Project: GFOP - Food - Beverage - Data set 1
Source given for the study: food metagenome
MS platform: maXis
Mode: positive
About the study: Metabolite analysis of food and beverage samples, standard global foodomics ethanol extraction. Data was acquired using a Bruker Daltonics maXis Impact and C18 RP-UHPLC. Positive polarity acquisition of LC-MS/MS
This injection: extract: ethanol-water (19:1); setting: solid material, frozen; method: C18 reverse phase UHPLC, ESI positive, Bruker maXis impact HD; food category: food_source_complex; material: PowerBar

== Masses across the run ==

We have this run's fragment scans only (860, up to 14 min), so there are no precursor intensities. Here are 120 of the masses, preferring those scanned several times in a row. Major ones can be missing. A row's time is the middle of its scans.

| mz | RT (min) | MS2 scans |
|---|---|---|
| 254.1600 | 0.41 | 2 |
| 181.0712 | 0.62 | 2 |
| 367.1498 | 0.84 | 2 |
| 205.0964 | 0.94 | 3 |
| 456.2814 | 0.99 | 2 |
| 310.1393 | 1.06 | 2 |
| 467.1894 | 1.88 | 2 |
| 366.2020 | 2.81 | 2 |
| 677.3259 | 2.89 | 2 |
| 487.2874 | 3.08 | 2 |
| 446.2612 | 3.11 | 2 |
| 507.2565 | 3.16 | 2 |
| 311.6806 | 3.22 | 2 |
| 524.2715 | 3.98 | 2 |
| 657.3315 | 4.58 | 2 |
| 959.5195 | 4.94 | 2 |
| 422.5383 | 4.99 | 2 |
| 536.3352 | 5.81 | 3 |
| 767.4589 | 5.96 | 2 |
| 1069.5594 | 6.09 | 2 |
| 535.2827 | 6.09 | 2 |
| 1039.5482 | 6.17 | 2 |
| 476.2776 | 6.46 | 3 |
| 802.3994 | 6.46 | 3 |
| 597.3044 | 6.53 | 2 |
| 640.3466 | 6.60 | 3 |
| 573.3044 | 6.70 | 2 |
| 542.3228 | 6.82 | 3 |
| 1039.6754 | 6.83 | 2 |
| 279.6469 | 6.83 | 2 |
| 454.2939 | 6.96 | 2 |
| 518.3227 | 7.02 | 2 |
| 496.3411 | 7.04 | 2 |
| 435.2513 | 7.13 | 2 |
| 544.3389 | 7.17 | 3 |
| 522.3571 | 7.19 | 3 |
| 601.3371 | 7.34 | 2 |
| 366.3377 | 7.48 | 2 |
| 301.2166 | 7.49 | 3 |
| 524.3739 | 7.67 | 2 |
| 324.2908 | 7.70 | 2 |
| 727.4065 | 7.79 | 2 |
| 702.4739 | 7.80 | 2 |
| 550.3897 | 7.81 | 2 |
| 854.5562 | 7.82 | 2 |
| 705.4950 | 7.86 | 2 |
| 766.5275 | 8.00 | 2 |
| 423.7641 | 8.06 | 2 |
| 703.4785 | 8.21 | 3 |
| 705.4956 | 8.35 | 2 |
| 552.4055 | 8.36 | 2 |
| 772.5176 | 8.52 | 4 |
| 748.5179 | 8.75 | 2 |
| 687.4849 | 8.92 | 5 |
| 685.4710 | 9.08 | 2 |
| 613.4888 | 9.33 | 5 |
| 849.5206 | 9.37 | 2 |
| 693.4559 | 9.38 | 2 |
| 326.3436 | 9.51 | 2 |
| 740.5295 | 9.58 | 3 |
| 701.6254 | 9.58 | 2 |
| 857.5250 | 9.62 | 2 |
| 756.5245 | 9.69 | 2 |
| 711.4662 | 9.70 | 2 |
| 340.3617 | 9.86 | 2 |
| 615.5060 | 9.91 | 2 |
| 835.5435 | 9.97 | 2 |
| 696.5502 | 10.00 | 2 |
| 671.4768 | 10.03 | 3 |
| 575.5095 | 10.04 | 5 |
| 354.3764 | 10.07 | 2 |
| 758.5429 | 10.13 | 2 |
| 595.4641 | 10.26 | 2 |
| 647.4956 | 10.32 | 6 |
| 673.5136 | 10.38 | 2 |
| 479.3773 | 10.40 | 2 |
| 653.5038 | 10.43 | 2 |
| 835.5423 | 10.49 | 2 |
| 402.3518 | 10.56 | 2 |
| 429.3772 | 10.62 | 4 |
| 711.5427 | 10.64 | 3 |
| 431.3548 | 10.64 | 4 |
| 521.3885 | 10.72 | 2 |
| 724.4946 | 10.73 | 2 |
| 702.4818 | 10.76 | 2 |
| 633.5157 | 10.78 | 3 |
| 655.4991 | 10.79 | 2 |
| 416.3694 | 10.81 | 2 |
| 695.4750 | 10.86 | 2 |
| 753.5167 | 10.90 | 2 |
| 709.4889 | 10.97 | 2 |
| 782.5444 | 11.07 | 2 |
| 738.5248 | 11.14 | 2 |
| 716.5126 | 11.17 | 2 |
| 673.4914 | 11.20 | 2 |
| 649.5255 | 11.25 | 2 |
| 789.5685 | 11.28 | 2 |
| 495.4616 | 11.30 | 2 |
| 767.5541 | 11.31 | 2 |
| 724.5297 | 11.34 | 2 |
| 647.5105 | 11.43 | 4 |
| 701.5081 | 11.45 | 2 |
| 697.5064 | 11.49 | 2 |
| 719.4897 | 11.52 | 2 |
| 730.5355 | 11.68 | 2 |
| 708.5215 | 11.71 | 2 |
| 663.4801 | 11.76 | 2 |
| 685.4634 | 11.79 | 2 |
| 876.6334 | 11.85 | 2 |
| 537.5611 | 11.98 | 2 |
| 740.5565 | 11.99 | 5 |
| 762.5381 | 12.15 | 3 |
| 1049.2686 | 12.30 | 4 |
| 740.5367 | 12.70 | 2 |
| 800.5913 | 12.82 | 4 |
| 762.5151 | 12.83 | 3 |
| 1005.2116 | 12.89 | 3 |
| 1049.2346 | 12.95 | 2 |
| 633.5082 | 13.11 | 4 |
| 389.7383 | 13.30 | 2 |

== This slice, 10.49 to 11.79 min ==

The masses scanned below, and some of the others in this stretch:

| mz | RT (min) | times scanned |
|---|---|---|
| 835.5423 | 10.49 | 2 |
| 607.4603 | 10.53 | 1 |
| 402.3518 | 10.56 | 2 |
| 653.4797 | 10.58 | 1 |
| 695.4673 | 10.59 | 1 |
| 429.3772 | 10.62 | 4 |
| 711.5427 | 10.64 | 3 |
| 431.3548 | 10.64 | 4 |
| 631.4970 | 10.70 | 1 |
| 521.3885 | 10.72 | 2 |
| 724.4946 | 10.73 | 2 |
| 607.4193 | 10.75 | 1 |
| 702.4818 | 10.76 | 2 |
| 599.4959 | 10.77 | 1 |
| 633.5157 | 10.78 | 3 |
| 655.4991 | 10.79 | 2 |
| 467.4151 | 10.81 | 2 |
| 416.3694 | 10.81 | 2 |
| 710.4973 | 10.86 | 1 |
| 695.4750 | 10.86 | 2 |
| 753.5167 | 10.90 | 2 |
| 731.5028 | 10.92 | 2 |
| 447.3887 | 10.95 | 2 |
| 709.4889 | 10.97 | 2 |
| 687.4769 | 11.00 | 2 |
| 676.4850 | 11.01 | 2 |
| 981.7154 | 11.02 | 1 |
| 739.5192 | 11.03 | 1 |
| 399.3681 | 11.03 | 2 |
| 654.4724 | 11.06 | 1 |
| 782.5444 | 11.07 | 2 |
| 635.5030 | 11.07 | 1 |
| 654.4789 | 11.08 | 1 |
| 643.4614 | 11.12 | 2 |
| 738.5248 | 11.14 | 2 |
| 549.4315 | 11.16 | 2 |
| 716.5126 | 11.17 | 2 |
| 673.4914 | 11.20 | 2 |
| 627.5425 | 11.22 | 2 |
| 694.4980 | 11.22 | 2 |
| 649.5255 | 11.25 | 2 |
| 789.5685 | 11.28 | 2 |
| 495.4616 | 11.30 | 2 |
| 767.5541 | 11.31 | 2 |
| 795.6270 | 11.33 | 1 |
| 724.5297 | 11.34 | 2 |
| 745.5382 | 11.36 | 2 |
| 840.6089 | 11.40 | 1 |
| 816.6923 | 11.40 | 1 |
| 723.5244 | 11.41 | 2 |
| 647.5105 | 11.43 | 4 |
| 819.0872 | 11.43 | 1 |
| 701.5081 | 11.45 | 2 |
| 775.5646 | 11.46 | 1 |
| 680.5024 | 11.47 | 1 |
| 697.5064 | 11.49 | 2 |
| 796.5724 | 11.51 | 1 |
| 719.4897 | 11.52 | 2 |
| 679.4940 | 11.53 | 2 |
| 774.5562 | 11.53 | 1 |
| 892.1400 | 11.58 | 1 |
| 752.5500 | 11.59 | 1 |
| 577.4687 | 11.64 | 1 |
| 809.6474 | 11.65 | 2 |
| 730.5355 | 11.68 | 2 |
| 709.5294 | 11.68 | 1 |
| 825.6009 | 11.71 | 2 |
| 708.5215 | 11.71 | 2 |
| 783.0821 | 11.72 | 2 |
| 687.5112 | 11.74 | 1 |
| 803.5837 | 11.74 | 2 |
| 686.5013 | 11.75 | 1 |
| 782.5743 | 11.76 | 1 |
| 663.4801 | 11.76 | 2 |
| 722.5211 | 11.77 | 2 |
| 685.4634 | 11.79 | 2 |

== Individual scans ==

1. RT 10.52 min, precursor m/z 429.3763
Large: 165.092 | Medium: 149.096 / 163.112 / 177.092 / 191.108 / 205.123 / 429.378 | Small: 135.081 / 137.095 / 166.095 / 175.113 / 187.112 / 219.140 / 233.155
Tentative composition C29H49O2+. This scan alone may not settle the call. (p = 0.74).
Fragment ions: 219.140: C14H19O2+; 205.123: C13H17O2+; 191.108: C12H15O2+; 187.112: C13H15O+; 177.092: C11H13O2+; 175.113: C12H15O+; 165.092: C10H13O2+; 163.112: C11H15O+; 149.096: C10H13O+; 137.095: C9H13O+; 135.081: C9H11O+
Chance of each structure for C29H48O2 [M+H]+: C=C(C)CCCC(C)CCCC(C)CCCC1(C)CCc2c(C)c(O)c(C)c(C)c2O1, p=0.24; none of these, p=0.76

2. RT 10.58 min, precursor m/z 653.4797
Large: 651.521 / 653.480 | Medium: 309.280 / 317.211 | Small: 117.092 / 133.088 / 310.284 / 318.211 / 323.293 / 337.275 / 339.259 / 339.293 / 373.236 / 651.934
Tentative composition C39H66NaO6+. This scan alone may not settle the call. (p = 0.72).
Fragment ions: 653.480: C39H66NaO6+ (precursor); 337.275: C21H37O3+; 309.280: C20H37O2+; 117.092: C6H13O2+

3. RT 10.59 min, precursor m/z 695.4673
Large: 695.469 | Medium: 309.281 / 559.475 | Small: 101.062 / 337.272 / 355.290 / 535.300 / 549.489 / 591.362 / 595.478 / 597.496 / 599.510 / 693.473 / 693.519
Tentative composition C39H68O8P+. (p = 0.66).
Fragment ions: 695.469: C39H68O8P+ (precursor); 559.475: C36H63O4+; 549.489: C35H65O4+; 337.272: C21H37O3+; 309.281: C20H37O2+

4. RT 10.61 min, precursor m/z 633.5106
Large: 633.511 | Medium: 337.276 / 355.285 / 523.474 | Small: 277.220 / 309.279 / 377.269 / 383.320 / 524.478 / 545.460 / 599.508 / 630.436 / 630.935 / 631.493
Ion C37H70NaO6+, likely [M+Na]+ of C37H70O6; structure open. (p = 0.89). Likely class: Glycerolipids. This scan alone may not settle the call.
Fragment ions: 633.511: C37H70NaO6+ (precursor); 545.460: C35H61O4+; 377.269: C21H38NaO4+; 337.276: C21H37O3+

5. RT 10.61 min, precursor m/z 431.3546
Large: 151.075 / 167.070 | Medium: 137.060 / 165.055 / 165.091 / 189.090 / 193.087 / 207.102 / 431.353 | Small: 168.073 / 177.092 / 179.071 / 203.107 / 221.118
Ion C28H47O3+, likely [M+H]+ of C28H46O3; structure open. (p = 0.72).
Fragment ions: 431.353: C28H47O3+ (precursor); 221.118: C13H17O3+; 207.102: C12H15O3+; 203.107: C13H15O2+; 193.087: C11H13O3+; 189.090: C12H13O2+; 179.071: C10H11O3+; 177.092: C11H13O2+; 167.070: C9H11O3+; 165.091: C10H13O2+; 165.055: C9H9O3+; 151.075: C9H11O2+; 137.060: C8H9O2+
Chance of each structure for C28H46O3 [M+H]+: CC1=C(C)C2=C(CCC(C)(CCCC(C)CCCC(C)CCCC(C)C)O2)C(=O)C1=O, p=0.11; CC(=CCC1=C(O)C(C)=C(C)C(=O)C1=O)CCCC(C)CCCC(C)CCCC(C)C, p=0.06; Cc1c(O)cc2c(c1C)OC(C)(CCCC(C)CCCC(C)CCCC(C)C)CC2=O, p=0.05; Cc1c(O)cc2c(c1C=O)OC(C)(CCCC(C)CCCC(C)CCCC(C)C)CC2, p=0.03; none of these, p=0.75

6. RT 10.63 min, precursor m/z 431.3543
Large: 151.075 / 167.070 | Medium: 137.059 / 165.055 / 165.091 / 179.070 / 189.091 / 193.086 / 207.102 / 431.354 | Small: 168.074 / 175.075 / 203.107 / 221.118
Ion C28H47O3+, likely [M+H]+ of C28H46O3; structure open. (p = 0.72).
Fragment ions: 431.354: C28H47O3+ (precursor); 221.118: C13H17O3+; 207.102: C12H15O3+; 203.107: C13H15O2+; 193.086: C11H13O3+; 189.091: C12H13O2+; 179.070: C10H11O3+; 175.075: C11H11O2+; 167.070: C9H11O3+; 165.091: C10H13O2+; 165.055: C9H9O3+; 151.075: C9H11O2+; 137.059: C8H9O2+
Chance of each structure for C28H46O3 [M+H]+: CC1=C(C)C2=C(CCC(C)(CCCC(C)CCCC(C)CCCC(C)C)O2)C(=O)C1=O, p=0.11; CC(=CCC1=C(O)C(C)=C(C)C(=O)C1=O)CCCC(C)CCCC(C)CCCC(C)C, p=0.06; Cc1c(O)cc2c(c1C)OC(C)(CCCC(C)CCCC(C)CCCC(C)C)CC2=O, p=0.05; Cc1c(O)cc2c(c1C=O)OC(C)(CCCC(C)CCCC(C)CCCC(C)C)CC2, p=0.03; none of these, p=0.75

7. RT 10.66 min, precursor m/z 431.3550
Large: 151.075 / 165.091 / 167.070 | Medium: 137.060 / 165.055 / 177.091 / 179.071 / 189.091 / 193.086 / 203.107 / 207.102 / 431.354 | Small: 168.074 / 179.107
Tentative composition C28H47O3+. This scan alone may not settle the call. (p = 0.68).
Fragment ions: 431.354: C28H47O3+ (precursor); 207.102: C12H15O3+; 203.107: C13H15O2+; 193.086: C11H13O3+; 189.091: C12H13O2+; 179.107: C11H15O2+; 179.071: C10H11O3+; 177.091: C11H13O2+; 167.070: C9H11O3+; 165.091: C10H13O2+; 165.055: C9H9O3+; 151.075: C9H11O2+; 137.060: C8H9O2+
Chance of each structure for C28H46O3 [M+H]+: CC1=C(C)C2=C(CCC(C)(CCCC(C)CCCC(C)CCCC(C)C)O2)C(=O)C1=O, p=0.07; CC(=CCC1=C(O)C(C)=C(C)C(=O)C1=O)CCCC(C)CCCC(C)CCCC(C)C, p=0.04; Cc1c(O)cc2c(c1C)OC(C)(CCCC(C)CCCC(C)CCCC(C)C)CC2=O, p=0.03; none of these, p=0.86

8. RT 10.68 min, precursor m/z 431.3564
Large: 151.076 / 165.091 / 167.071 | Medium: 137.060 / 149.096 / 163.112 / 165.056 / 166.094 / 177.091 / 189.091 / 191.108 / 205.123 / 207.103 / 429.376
Tentative composition C28H47O3+. This scan alone may not settle the call. (p = 0.62).
Fragment ions: 207.103: C12H15O3+; 205.123: C13H17O2+; 191.108: C12H15O2+; 189.091: C12H13O2+; 177.091: C11H13O2+; 167.071: C9H11O3+; 165.091: C10H13O2+; 165.056: C9H9O3+; 163.112: C11H15O+; 151.076: C9H11O2+; 149.096: C10H13O+; 137.060: C8H9O2+
Chance of each structure for C28H46O3 [M+H]+: CC1=C(C)C2=C(CCC(C)(CCCC(C)CCCC(C)CCCC(C)C)O2)C(=O)C1=O, p=0.06; CC(=CCC1=C(O)C(C)=C(C)C(=O)C1=O)CCCC(C)CCCC(C)CCCC(C)C, p=0.03; Cc1c(O)cc2c(c1C)OC(C)(CCCC(C)CCCC(C)CCCC(C)C)CC2=O, p=0.03; none of these, p=0.88

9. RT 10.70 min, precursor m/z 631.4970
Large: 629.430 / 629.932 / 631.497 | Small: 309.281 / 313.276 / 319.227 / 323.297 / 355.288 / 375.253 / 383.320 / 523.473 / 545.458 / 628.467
Tentative composition C37H68NaO6+. This scan alone may not settle the call.

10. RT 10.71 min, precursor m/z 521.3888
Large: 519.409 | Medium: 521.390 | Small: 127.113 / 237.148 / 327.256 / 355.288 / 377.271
Tentative composition C32H54KN2O+. This ion alone may not settle the call. Some main peaks are unassigned, so the spectrum may be mixed.

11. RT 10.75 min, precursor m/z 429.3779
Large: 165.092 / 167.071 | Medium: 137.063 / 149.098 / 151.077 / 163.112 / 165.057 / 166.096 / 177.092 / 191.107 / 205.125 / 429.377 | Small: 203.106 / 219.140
Tentative composition C29H49O2+. (p = 0.58).
Fragment ions: 219.140: C14H19O2+; 203.106: C13H15O2+; 191.107: C12H15O2+; 177.092: C11H13O2+; 165.092: C10H13O2+; 163.112: C11H15O+; 151.077: C9H11O2+; 149.098: C10H13O+

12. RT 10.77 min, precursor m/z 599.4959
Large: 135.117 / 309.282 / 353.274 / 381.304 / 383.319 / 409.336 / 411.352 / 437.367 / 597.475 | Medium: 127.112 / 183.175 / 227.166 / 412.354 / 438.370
Tentative composition C37H68NaO4+. This ion alone may not settle the call.

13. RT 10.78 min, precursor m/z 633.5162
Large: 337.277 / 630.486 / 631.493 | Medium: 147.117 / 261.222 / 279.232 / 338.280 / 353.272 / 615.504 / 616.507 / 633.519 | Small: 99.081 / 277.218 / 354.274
Ion formula C39H69O6+; adduct and structure open.

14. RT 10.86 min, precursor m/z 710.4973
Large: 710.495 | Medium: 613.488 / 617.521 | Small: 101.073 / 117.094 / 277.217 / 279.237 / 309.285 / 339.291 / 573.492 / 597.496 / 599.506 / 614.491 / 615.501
Tentative composition C36H73NO10P+. (p = 0.59).
Fragment ions: 710.495: C36H73NO10P+ (precursor); 277.217: C18H29O2+

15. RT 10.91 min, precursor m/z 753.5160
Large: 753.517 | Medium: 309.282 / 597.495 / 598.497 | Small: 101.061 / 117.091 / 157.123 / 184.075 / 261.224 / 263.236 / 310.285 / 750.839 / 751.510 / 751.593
Tentative composition C39H75N2NaO8P+. This ion alone may not settle the call. (p = 0.58).
Fragment ions: 753.517: C39H75N2NaO8P+ (precursor); 261.224: C18H29O+; 157.123: C9H17O2+; 117.091: C6H13O2+; 101.061: C5H9O2+

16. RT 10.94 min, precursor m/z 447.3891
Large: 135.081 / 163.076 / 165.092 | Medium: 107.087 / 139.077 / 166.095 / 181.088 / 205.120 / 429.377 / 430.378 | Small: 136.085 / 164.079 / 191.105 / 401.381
Ion C29H51O3+, likely [M+H]+ of C29H50O3; structure open. (p = 0.85). Likely class: Prenol lipids.
Fragment ions: 401.381: C28H49O+; 205.120: C13H17O2+; 191.105: C12H15O2+; 165.092: C10H13O2+; 163.076: C10H11O2+; 135.081: C9H11O+
Chance of each structure for C29H50O3 [M+H]+: Tocopherylquinone, CC1=C(C)C(=O)C(CCC(C)(O)CCCC(C)CCCC(C)CCCC(C)C)=C(C)C1=O, p=0.50; CC1=C(C)C(=O)C2(CCC(C)CCCC(C)CCCC(C)CCCC(C)C)OC2(C)C1=O, p=0.06; CC1=C(C)C2=C(CCC(C)(CCCC(C)CCCC(C)CCCC(C)C)O2)C(C)(O)C1=O, p=0.06; Cc1c(O)c(C)c2c(c1CO)OC(C)(CCCC(C)CCCC(C)CCCC(C)C)CC2, p=0.05; CC1=C(C)C(C)(O)C(=O)C2=C1OC(C)(CCCC(C)CCCC(C)CCCC(C)C)CC2, p=0.04; none of these, p=0.29

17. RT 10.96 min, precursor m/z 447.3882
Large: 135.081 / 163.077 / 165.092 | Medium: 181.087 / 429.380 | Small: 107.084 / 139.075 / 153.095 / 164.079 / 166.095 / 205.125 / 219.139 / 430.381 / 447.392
Ion C29H51O3+, likely [M+H]+ of C29H50O3; structure open. (p = 0.86). Likely class: Prenol lipids.
Fragment ions: 219.139: C14H19O2+; 181.087: C10H13O3+; 165.092: C10H13O2+; 163.077: C10H11O2+; 139.075: C8H11O2+; 135.081: C9H11O+; 107.084: C8H11+
Chance of each structure for C29H50O3 [M+H]+: Tocopherylquinone, CC1=C(C)C(=O)C(CCC(C)(O)CCCC(C)CCCC(C)CCCC(C)C)=C(C)C1=O, p=0.50; CC1=C(C)C(=O)C2(CCC(C)CCCC(C)CCCC(C)CCCC(C)C)OC2(C)C1=O, p=0.06; CC1=C(C)C2=C(CCC(C)(CCCC(C)CCCC(C)CCCC(C)C)O2)C(C)(O)C1=O, p=0.06; Cc1c(O)c(C)c2c(c1CO)OC(C)(CCCC(C)CCCC(C)CCCC(C)C)CC2, p=0.05; CC1=C(C)C(C)(O)C(=O)C2=C1OC(C)(CCCC(C)CCCC(C)CCCC(C)C)CC2, p=0.04; none of these, p=0.29

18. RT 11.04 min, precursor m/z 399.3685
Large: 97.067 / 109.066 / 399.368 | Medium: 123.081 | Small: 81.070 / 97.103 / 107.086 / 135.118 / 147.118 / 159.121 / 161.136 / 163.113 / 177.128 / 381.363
Tentatively campest-4-en-3-one, CC(C)C(C)CCC(C)C1CCC2C3CCC4=CC(=O)CCC4(C)C3CCC12C (C28H46O, [M+H]+). (p = 0.66).
Fragment ions: 177.128: C12H17O+; 147.118: C11H15+; 135.118: C10H15+; 123.081: C8H11O+; 109.066: C7H9O+; 107.086: C8H11+; 97.103: C7H13+; 81.070: C6H9+
Chance of each structure for C28H46O [M+H]+: campest-4-en-3-one, CC(C)C(C)CCC(C)C1CCC2C3CCC4=CC(=O)CCC4(C)C3CCC12C, p=0.66; CCC(C)CCCC(C)C1CCC2C3CCC4=CC(=O)CCC4(C)C3CCC12C, p=0.03; none of these, p=0.31

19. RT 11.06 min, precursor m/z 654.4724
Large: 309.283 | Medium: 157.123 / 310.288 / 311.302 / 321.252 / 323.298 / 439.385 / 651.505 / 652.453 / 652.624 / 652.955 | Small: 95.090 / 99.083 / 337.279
Tentative composition C35H69KNO7+. This ion alone may not settle the call. Some main peaks are unassigned, so the spectrum may be mixed.

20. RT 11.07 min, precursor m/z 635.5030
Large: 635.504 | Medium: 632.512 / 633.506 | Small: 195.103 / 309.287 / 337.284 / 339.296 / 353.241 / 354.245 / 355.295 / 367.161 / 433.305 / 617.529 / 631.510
Tentative composition C37H70NaO6+. What was isolated is the M+2 isotope of that ion.

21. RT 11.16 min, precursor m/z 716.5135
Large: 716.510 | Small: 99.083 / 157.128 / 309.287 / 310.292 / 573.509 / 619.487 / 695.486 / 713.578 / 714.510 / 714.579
Tentative composition C39H73NO8P+. What was isolated is the M+2 isotope of that ion.

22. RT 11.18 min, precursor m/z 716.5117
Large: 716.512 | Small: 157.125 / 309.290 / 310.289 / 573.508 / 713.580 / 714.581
Tentative composition C39H73NO8P+. What was isolated is the M+2 isotope of that ion.

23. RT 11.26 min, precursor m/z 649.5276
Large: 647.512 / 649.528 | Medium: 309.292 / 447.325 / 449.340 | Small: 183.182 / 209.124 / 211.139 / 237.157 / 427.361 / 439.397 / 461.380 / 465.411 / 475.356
Tentative composition C38H72NaO6+. What was isolated is the M+2 isotope of that ion.

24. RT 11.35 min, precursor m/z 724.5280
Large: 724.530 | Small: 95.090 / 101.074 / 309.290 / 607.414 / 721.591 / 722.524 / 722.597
Tentative composition C41H75NO7P+. This ion alone may not settle the call.

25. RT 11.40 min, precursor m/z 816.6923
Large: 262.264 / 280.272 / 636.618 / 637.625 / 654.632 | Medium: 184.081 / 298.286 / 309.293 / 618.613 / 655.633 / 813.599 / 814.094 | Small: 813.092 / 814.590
Likely the lipid HexCer 41:0;O3 (C47H93NO9, [M+H]+). (p = 0.76).
Fragment ions: 654.632: C41H84NO4+; 637.625: C45H81O+; 618.613: C41H80NO2+; 184.081: C5H14NO6+

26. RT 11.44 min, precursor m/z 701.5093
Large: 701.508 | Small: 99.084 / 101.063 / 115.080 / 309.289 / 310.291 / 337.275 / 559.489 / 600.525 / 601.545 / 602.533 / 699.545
Ion formula C39H74O8P+; adduct and structure open. This scan alone may not settle the call.

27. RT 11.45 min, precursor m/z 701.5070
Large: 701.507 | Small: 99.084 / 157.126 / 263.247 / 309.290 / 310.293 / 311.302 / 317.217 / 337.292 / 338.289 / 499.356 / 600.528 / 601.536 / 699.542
Tentative composition C39H74O8P+. This scan alone may not settle the call.

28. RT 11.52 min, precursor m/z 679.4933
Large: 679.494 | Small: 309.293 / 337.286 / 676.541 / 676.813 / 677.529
Tentative composition C38H70NaO8+. What was isolated is the M+2 isotope of that ion.

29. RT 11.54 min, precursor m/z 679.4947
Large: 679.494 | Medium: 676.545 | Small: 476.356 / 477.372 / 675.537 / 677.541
Tentative composition C38H70NaO8+. What was isolated is the M+2 isotope of that ion.

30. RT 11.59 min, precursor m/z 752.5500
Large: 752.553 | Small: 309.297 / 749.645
Tentative composition C41H80NNaO7P+. This scan alone may not settle the call.

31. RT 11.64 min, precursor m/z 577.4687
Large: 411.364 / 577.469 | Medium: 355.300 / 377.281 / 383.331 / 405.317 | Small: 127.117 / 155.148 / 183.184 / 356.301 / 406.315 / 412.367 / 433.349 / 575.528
[M+Na]+ of C36H62N2O2; a weak lead is N-[2-(5-hydroxy-1H-indol-3-yl)ethyl]hexacosanamide, CCCCCCCCCCCCCCCCCCCCCCCCCC(=O)NCCc1c[nH]c2ccc(O)cc12 or something close to it. This ion alone may not settle the call. (p = 0.51).
Fragment ions: 577.469: C36H62N2NaO2+ (precursor); 411.364: C29H47O+; 377.281: C25H38NaO+; 183.184: C11H23N2+

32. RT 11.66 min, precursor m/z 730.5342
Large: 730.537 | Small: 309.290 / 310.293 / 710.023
Tentative composition C40H77NO8P+. This scan alone may not settle the call.

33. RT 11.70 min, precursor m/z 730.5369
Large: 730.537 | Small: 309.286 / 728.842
Ion formula C40H77NO8P+; adduct and structure open. This scan alone may not settle the call.

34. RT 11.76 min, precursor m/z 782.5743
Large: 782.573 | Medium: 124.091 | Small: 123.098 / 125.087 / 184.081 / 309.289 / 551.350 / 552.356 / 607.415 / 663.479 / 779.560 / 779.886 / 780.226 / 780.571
Tentative composition C42H82NNaO8P+. This scan alone may not settle the call.

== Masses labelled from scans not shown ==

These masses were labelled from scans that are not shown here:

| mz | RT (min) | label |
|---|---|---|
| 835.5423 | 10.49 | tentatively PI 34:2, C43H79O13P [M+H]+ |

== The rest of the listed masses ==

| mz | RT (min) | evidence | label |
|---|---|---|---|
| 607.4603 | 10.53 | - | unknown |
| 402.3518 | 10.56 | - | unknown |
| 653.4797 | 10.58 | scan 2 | tentatively C39H66NaO6+ |
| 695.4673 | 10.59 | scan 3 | tentatively C39H68O8P+ |
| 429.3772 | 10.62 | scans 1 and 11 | tentatively C29H49O2+ |
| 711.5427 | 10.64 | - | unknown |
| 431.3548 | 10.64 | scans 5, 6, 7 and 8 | probably C28H46O3 [M+H]+ |
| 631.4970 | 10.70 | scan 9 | tentatively C37H68NaO6+ |
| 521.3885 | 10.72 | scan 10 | tentatively C32H54KN2O+ (the spectrum may be mixed) |
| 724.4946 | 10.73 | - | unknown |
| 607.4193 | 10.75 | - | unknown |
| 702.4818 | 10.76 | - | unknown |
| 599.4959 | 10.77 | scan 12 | tentatively C37H68NaO4+ |
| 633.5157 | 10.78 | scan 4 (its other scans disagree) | probably C37H70O6 [M+Na]+ |
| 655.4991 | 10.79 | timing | probably [M+2Na-H]+ of the molecule that gives 633.5157 (C37H70O6) |
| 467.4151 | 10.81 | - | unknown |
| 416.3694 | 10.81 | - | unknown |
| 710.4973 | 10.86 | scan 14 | tentatively C36H73NO10P+ |
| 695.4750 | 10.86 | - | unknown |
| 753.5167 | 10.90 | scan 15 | tentatively C39H75N2NaO8P+ |
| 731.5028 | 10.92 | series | likely a PEG-type polymer or detergent, one of a series 44.026 Da apart in neutral mass |
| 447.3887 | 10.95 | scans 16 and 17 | probably C29H50O3 [M+H]+ |
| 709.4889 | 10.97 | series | likely a PEG-type polymer or detergent, one of a series 44.026 Da apart in neutral mass |
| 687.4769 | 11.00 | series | likely a PEG-type polymer or detergent, one of a series 44.026 Da apart in neutral mass |
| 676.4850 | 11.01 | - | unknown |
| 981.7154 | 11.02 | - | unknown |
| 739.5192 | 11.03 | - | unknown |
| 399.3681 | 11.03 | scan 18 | tentatively campest-4-en-3-one, C28H46O [M+H]+ |
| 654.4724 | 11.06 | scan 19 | tentatively C35H69KNO7+ (the spectrum may be mixed) |
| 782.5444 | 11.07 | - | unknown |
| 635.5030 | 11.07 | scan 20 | perhaps an isotope peak of C37H70NaO6+ |
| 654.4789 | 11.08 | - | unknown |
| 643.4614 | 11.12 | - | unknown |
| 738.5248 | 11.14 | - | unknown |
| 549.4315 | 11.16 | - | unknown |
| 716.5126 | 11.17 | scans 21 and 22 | perhaps an isotope peak of C39H73NO8P+ |
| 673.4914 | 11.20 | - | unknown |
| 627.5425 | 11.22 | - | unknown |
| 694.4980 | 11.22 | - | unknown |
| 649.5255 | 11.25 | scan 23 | perhaps an isotope peak of C38H72NaO6+ |
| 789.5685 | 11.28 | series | likely a PEG-type polymer or detergent, one of a series 44.026 Da apart in neutral mass |
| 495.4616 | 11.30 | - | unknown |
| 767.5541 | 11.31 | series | likely a PEG-type polymer or detergent, one of a series 44.026 Da apart in neutral mass |
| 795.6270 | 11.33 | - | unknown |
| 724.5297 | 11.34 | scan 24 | tentatively C41H75NO7P+ |
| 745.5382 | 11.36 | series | likely a PEG-type polymer or detergent, one of a series 44.026 Da apart in neutral mass |
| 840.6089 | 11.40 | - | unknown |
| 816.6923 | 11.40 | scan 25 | likely HexCer 41:0;O3, C47H93NO9 [M+H]+ |
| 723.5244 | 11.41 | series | likely a PEG-type polymer or detergent, one of a series 44.026 Da apart in neutral mass |
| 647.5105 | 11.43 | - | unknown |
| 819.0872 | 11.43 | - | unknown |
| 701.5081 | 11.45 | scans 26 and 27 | probably C39H74O8P+, in a PEG-type series, so probably a contaminant |
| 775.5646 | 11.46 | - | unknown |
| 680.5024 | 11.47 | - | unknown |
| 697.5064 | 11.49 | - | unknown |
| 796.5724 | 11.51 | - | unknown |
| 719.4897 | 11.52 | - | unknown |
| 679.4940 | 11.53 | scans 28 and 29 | perhaps an isotope peak of C38H70NaO8+, in a PEG-type series, so probably a contaminant |
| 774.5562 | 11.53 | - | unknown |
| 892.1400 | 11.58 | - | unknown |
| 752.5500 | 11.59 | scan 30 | tentatively C41H80NNaO7P+ |
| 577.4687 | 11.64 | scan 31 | tentatively N-[2-(5-hydroxy-1H-indol-3-yl)ethyl]hexacosanamide or an isomer, C36H62N2O2 [M+Na]+ |
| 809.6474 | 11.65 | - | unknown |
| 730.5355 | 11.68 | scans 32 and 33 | tentatively C40H77NO8P+ |
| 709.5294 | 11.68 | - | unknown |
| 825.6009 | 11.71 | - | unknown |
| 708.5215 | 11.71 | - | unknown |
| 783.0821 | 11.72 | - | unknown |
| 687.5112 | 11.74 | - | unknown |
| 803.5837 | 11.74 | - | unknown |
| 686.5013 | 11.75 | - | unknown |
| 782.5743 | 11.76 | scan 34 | tentatively C42H82NNaO8P+ |
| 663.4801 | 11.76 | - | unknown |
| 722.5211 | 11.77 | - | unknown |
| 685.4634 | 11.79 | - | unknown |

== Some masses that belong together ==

- At 10.78 min, 2 masses probably come from one molecule, C37H70O6: 633.5157 [M+Na]+ and 655.4991 [M+2Na-H]+.